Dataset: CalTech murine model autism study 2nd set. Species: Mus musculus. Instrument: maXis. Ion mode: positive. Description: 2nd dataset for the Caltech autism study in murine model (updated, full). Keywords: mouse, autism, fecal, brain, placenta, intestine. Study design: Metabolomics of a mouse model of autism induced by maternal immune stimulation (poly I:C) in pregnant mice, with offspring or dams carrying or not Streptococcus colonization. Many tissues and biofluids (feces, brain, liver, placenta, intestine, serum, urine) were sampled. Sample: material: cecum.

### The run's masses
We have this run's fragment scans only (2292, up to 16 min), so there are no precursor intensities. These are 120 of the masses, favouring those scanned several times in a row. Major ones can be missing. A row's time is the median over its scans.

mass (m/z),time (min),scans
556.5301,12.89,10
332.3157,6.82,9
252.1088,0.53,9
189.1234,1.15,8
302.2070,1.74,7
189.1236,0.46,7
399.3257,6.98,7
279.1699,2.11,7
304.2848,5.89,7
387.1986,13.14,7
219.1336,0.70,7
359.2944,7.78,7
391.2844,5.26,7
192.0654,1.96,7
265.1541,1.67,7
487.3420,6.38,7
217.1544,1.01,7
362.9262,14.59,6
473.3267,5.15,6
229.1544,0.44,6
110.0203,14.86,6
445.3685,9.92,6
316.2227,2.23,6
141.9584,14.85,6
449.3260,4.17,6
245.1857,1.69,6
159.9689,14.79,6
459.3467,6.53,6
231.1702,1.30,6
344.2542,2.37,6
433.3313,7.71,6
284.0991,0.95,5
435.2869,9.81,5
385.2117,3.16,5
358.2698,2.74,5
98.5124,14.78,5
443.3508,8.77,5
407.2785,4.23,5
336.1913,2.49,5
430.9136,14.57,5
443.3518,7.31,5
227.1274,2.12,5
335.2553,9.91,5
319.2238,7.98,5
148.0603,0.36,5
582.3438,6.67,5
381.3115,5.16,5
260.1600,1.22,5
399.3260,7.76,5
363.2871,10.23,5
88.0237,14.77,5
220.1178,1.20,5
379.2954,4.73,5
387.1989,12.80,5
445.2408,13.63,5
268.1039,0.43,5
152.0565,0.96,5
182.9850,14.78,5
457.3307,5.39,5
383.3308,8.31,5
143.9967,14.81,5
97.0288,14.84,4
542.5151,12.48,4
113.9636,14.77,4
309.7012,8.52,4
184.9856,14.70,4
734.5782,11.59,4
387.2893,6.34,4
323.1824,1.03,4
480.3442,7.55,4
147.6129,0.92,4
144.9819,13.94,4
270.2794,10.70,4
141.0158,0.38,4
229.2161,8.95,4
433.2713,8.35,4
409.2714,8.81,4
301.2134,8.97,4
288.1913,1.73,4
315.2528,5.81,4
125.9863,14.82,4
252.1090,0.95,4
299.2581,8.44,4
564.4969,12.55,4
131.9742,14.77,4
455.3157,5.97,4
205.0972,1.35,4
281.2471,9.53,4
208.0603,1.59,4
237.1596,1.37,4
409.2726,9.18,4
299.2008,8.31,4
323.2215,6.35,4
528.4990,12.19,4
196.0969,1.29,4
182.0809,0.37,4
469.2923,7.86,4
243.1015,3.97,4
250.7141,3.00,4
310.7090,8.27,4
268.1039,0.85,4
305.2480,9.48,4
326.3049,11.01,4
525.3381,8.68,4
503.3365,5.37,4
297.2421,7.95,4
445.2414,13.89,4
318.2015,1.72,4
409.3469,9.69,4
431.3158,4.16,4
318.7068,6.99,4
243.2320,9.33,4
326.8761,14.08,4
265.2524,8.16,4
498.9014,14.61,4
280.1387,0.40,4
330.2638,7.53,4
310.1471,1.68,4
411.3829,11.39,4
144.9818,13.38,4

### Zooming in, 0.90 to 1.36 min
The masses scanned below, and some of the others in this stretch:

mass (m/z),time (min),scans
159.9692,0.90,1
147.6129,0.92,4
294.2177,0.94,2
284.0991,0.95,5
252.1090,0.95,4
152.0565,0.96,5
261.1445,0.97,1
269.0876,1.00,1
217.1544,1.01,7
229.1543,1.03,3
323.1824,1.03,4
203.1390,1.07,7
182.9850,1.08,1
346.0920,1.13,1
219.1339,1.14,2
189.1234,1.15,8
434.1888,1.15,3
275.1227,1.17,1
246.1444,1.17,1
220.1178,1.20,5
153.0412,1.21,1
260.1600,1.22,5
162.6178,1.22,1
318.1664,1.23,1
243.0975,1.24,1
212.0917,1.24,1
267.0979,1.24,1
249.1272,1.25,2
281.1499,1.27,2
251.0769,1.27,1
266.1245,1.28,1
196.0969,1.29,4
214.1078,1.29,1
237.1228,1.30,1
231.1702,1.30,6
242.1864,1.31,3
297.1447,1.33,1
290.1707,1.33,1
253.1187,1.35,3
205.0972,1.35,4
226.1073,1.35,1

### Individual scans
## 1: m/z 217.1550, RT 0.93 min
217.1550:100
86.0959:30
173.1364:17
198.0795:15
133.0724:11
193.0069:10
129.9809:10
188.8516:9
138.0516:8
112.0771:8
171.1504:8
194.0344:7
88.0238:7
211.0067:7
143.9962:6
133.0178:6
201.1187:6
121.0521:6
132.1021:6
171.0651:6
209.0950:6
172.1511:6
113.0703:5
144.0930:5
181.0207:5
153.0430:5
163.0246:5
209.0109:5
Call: Mass differences fit CH2O2 to 171.1504. By mass alone: 171.1504 C9H19N2O+, 86.0959 C5H12N+. Possible markers: 86.0959 (leucine or isoleucine immonium). No formula scored well. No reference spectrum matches.

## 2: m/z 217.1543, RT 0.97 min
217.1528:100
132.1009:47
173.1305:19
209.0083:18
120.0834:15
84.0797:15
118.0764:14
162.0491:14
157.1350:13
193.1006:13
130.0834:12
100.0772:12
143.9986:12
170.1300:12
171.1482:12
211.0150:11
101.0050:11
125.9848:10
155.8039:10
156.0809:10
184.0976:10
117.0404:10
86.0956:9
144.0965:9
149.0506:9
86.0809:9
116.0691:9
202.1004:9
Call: Mass differences fit CH2O2 to 171.1482. By mass alone: 86.0956 C5H12N+, 84.0797 C5H10N+. Possible markers: 86.0956 (leucine or isoleucine immonium), 84.0797 (lysine or pipecolate immonium). No formula scored well. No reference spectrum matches.

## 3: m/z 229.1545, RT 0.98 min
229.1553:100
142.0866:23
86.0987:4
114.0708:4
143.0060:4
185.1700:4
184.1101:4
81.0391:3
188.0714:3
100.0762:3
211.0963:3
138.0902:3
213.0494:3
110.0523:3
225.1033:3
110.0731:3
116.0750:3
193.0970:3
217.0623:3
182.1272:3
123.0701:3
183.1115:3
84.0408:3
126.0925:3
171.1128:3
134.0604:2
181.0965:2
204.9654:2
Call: Ion formula probably C11H21N2O3+. A better scan would help confirm this.

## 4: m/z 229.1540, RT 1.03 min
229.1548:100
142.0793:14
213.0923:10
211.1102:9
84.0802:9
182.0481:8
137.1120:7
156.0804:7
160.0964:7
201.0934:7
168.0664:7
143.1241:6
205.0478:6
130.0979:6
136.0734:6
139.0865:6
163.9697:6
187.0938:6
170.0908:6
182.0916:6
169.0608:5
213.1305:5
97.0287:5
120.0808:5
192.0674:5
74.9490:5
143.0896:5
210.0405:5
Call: Ion formula probably C11H21N2O3+. A better scan would help confirm this.

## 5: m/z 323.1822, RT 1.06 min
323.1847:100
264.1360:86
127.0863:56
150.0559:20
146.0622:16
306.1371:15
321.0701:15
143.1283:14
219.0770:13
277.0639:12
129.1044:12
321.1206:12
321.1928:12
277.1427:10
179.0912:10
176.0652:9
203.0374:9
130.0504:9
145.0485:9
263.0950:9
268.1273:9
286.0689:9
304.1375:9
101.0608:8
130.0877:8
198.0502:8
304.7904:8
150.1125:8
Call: By mass alone: 150.1125 C6H16NO3+, 143.1283 C6H15N4+, 130.0504 C5H8NO3+, 101.0608 C5H9O2+. No formula scored well. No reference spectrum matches.

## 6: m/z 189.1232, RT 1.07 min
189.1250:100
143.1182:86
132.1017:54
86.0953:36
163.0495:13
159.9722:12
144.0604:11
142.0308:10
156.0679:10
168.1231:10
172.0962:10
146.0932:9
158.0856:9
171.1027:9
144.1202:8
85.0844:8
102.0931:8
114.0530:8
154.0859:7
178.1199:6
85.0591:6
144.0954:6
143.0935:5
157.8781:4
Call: Likely formula C8H16N2O3 ([M+H]+, ion C8H17N2O3+). Estimated probability 0.94. Class: Carboxylic acids and derivatives.
Peaks: 86.0953 C5H12N+ | 132.1017 C6H14NO2+ | 143.1182 C7H15N2O+ | 154.0859 C8H12NO2+ | 172.0962 C8H14NO3+ | 189.1250 C8H17N2O3+ (precursor)
Candidates for C8H16N2O3 [M+H]+, with the chance of each: Gly-Leu, CC(C)CC(NC(=O)CN)C(=O)O (0.43) | Gly-Ile, CCC(C)C(NC(=O)CN)C(=O)O (0.11) | H-Gly-NLE-OH, CCCCC(NC(=O)CN)C(=O)O (0.04) | something else (0.42)

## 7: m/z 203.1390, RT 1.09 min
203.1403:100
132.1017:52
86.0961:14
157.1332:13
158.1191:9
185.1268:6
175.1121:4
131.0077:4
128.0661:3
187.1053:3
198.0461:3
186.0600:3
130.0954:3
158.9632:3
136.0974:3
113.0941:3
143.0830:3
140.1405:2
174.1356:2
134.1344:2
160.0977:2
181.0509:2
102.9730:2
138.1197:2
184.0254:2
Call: Likely formula C9H18N2O3 ([M+H]+, ion C9H19N2O3+). Estimated probability 0.97.
Peaks: 86.0961 C5H12N+ | 132.1017 C6H14NO2+ | 136.0974 C5H14NO3+ | 157.1332 C8H17N2O+ | 160.0977 C7H14NO3+ | 203.1403 C9H19N2O3+ (precursor)
Candidates for C9H18N2O3 [M+H]+, with the chance of each: Ala-Leu, CC(C)CC(NC(=O)C(C)N)C(=O)O (0.34) | Ala-Ile, CCC(C)C(NC(=O)C(C)N)C(=O)O (0.22) | something else (0.44)

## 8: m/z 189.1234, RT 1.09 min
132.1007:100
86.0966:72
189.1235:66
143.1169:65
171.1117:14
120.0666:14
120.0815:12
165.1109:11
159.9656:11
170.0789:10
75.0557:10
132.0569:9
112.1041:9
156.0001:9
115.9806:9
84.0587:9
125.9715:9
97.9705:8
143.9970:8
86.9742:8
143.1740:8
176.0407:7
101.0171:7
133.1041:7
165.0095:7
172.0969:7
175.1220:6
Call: Likely formula C8H16N2O3 ([M+H]+, ion C8H17N2O3+). Estimated probability 0.92.
Peaks: 75.0557 C2H7N2O+ | 86.0966 C5H12N+ | 120.0666 C4H10NO3+ | 132.1007 C6H14NO2+ | 143.1169 C7H15N2O+ | 171.1117 C8H15N2O2+ | 172.0969 C8H14NO3+ | 189.1235 C8H17N2O3+ (precursor)
Candidates for C8H16N2O3 [M+H]+, with the chance of each: Gly-Ile, CCC(C)C(NC(=O)CN)C(=O)O (0.17) | something else (0.83)

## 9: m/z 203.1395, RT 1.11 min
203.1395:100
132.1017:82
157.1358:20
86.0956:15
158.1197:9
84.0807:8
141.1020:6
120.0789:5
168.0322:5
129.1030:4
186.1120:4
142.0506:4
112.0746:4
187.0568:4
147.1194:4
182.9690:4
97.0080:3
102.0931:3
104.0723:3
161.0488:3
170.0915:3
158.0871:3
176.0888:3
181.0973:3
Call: Likely formula C9H18N2O3 ([M+H]+, ion C9H19N2O3+). Estimated probability 0.93.
Peaks: 84.0807 C5H10N+ | 86.0956 C5H12N+ | 112.0746 C6H10NO+ | 129.1030 C6H13N2O+ | 132.1017 C6H14NO2+ | 141.1020 C7H13N2O+ | 186.1120 C9H16NO3+ | 203.1395 C9H19N2O3+ (precursor)
Candidates for C9H18N2O3 [M+H]+, with the chance of each: Ala-Ile, CCC(C)C(NC(=O)C(C)N)C(=O)O (0.10) | Ala-Leu, CC(C)CC(NC(=O)C(C)N)C(=O)O (0.07) | something else (0.83)

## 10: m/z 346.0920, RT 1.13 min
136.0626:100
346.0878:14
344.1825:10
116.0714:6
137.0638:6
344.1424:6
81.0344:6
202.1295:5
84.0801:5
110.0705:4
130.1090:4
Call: Likely formula C11H16N5O6P ([M+H]+, ion C11H17N5O6P+). A better scan would help confirm this. Estimated probability 0.87.
Peaks: 81.0344 C5H5O+ | 84.0801 C5H10N+ | 110.0705 C5H8N3+ | 116.0714 C5H10NO2+ | 346.0878 C11H17N5O6P+ (precursor)
Candidates for C11H16N5O6P [M+H]+, with the chance of each: COC1CC(n2cnc3c(N)ncnc32)OC1COP(=O)(O)O (0.15) | COP(=O)(O)OCC1OC(n2cnc3c(N)ncnc32)CC1O (0.12) | something else (0.73)

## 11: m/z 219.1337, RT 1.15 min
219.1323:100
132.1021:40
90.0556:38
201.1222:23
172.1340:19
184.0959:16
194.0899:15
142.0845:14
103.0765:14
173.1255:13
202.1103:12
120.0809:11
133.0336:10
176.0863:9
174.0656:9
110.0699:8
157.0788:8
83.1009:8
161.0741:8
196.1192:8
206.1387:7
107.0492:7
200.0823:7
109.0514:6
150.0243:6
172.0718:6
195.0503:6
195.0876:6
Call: Likely formula C9H18N2O4 ([M+H]+, ion C9H19N2O4+).

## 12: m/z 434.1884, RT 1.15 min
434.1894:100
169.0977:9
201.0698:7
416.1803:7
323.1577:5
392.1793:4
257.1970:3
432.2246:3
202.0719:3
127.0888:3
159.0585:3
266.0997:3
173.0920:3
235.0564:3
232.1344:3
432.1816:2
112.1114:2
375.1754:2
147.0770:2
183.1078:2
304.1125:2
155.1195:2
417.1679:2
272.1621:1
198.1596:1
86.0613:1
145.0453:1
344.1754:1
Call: Mass differences fit C2H2O to 392.1793. By mass alone: 112.1114 C7H14N+, 86.0613 C4H8NO+. No formula scored well. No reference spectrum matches.

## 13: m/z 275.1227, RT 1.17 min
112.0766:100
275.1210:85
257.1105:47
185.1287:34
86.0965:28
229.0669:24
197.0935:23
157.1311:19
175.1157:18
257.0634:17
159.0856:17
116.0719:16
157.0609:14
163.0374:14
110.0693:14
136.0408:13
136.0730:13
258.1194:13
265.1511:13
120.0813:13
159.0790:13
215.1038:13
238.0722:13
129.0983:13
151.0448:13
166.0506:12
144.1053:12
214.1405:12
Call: Mass differences fit H2O to 257.1105. By mass alone: 120.0813 C8H10N+, 116.0719 C5H10NO2+, 112.0766 C6H10NO+, 86.0965 C5H12N+. Possible markers: 86.0965 (leucine or isoleucine immonium). No formula scored well. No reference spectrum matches.

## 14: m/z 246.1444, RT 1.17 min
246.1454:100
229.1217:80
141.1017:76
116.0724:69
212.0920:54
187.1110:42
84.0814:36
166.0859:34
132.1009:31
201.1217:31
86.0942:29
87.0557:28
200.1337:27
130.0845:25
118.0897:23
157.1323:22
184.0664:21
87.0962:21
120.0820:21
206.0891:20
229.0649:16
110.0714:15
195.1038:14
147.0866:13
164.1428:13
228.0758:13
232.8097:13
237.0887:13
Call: Ion formula probably C10H20N3O4+.

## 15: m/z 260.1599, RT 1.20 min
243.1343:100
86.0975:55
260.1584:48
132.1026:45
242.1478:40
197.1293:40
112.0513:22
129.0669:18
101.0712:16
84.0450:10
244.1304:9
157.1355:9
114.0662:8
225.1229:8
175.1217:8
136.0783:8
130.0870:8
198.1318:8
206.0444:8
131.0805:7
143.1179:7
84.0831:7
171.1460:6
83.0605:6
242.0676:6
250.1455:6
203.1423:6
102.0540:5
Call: Likely formula C11H21N3O4 ([M+H]+, ion C11H22N3O4+). Estimated probability 0.94. Class: Carboxylic acids and derivatives.
Peaks: 83.0605 C4H7N2+ | 84.0450 C4H6NO+ | 86.0975 C5H12N+ | 101.0712 C4H9N2O+ | 102.0540 C4H8NO2+ | 112.0513 C4H6N3O+ | 114.0662 C4H8N3O+ | 129.0669 C5H9N2O2+ | 130.0870 C6H12NO2+ | 131.0805 C5H11N2O2+ | 132.1026 C6H14NO2+ | 143.1179 C7H15N2O+ | 197.1293 C10H17N2O2+ | 225.1229 C11H17N2O3+ | 243.1343 C11H19N2O4+ | 244.1304 C10H18N3O4+ | 260.1584 C11H22N3O4+ (precursor)

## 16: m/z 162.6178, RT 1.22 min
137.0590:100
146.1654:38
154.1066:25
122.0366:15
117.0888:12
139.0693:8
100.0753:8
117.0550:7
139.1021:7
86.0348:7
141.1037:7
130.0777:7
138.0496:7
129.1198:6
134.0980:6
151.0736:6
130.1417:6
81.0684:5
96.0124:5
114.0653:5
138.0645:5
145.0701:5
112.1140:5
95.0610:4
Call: No formula scored well. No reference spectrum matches.

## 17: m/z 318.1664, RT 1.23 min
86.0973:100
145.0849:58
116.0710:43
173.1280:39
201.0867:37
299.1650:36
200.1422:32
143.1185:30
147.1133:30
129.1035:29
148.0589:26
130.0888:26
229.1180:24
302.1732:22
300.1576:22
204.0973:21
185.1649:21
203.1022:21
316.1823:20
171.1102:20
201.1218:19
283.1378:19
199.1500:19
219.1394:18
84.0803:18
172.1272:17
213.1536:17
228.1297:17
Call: Tentative formulas, best first: C13H24N3O6+ 0.81. Top candidate: [M+H]+ of C13H23N3O6. If C13H24N3O6+: assigned ions: 300.1576 C13H22N3O5+, 229.1180 C10H17N2O4+, 204.0973 C7H14N3O4+, 203.1022 C8H15N2O4+, 201.0867 C8H13N2O4+, 185.1649 C10H21N2O+, 173.1280 C8H17N2O2+, 147.1133 C6H15N2O2+, 143.1185 C7H15N2O+, 129.1035 C6H13N2O+, 116.0710 C5H10NO2+, 86.0973 C5H12N+, 84.0803 C5H10N+. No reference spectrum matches.

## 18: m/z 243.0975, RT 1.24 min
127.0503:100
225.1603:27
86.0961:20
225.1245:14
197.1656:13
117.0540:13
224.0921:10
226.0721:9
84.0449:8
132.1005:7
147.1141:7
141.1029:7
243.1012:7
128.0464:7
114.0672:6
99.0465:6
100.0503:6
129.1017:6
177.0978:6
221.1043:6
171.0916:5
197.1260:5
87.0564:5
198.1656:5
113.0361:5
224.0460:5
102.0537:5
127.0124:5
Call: Likely formula C10H14N2O5 ([M+H]+, ion C10H15N2O5+). Estimated probability 0.85.
Peaks: 84.0449 C4H6NO+ | 86.0961 C5H12N+ | 87.0564 C3H7N2O+ | 117.0540 C5H9O3+ | 127.0503 C5H7N2O2+ | 129.1017 C6H13N2O+ | 141.1029 C7H13N2O+ | 226.0721 C10H12NO5+
Candidates for C10H14N2O5 [M+H]+, with the chance of each: Thymidine, Cc1cn(C2CC(O)C(CO)O2)c(=O)[nH]c1=O (0.11) | something else (0.89)

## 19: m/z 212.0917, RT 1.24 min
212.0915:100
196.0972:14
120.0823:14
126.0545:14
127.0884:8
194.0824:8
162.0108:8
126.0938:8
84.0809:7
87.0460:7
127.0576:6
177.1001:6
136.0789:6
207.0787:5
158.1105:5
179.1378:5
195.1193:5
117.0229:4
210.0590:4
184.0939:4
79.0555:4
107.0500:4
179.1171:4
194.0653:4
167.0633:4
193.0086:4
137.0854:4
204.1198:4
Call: Likely formula C10H13NO4 ([M+H]+, ion C10H14NO4+).

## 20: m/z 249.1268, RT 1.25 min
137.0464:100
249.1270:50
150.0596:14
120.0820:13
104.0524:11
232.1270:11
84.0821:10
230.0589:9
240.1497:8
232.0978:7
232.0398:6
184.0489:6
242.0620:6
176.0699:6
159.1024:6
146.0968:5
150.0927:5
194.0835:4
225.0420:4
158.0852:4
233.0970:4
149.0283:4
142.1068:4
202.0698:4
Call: By mass alone: 159.1024 C8H15O3+. Tentative formulas, best first: C10H21N2O3S+ 0.11. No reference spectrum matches.

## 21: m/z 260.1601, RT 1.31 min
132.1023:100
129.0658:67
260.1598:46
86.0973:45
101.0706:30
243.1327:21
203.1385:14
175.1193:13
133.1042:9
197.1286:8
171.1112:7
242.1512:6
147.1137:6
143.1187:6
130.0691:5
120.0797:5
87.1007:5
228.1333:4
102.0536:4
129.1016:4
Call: Likely formula C11H21N3O4 ([M+H]+, ion C11H22N3O4+). Estimated probability 0.97.
Peaks: 86.0973 C5H12N+ | 101.0706 C4H9N2O+ | 120.0797 C8H10N+ | 129.0658 C5H9N2O2+ | 129.1016 C6H13N2O+ | 132.1023 C6H14NO2+ | 143.1187 C7H15N2O+ | 147.1137 C6H15N2O2+ | 197.1286 C10H17N2O2+ | 203.1385 C9H19N2O3+ | 228.1333 C10H18N3O3+ | 242.1512 C11H20N3O3+ | 243.1327 C11H19N2O4+ | 260.1598 C11H22N3O4+ (precursor)

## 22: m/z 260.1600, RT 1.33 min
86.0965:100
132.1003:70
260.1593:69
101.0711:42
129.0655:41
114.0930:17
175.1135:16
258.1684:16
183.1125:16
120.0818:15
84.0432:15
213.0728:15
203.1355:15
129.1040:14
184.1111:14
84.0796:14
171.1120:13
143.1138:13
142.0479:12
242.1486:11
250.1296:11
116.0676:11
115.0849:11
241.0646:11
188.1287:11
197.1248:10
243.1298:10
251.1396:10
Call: Likely formula C11H21N3O4 ([M+H]+, ion C11H22N3O4+). Estimated probability 0.99.
Peaks: 84.0432 C4H6NO+ | 84.0796 C5H10N+ | 86.0965 C5H12N+ | 101.0711 C4H9N2O+ | 120.0818 C8H10N+ | 129.0655 C5H9N2O2+ | 171.1120 C8H15N2O2+ | 183.1125 C9H15N2O2+ | 188.1287 C9H18NO3+ | 242.1486 C11H20N3O3+ | 260.1593 C11H22N3O4+ (precursor)

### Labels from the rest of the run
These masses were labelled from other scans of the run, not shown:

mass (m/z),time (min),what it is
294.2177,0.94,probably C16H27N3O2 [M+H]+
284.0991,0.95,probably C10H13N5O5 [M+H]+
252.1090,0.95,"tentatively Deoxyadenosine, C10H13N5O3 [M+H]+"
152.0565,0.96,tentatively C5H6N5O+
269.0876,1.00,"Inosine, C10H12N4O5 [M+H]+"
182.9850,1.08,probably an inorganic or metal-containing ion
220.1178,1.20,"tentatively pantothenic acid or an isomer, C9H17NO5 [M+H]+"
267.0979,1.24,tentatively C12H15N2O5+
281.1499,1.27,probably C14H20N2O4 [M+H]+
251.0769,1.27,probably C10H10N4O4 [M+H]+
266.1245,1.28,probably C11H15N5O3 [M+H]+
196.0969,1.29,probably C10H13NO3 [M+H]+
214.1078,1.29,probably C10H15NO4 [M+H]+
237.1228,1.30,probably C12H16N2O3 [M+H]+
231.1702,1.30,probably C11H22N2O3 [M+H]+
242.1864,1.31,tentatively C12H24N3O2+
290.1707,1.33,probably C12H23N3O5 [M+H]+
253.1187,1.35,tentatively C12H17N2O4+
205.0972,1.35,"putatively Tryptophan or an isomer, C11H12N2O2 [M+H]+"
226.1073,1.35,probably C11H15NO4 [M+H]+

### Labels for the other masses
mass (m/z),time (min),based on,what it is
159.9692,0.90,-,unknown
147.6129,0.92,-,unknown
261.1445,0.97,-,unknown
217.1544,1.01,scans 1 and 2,unknown
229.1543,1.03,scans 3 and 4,tentatively C11H21N2O3+
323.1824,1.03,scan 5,unknown
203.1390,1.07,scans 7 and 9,probably C9H18N2O3 [M+H]+
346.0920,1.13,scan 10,probably C11H16N5O6P [M+H]+
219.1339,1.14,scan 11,probably C9H18N2O4 [M+H]+
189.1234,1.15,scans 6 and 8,probably C8H16N2O3 [M+H]+
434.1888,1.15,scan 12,unknown
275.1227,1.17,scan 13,unknown
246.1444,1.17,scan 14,tentatively C10H20N3O4+
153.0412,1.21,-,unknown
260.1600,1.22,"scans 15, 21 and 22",probably C11H21N3O4 [M+H]+
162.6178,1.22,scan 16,unknown
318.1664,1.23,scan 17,unknown
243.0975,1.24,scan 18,probably C10H14N2O5 [M+H]+
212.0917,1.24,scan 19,probably C10H13NO4 [M+H]+
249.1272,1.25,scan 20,unknown
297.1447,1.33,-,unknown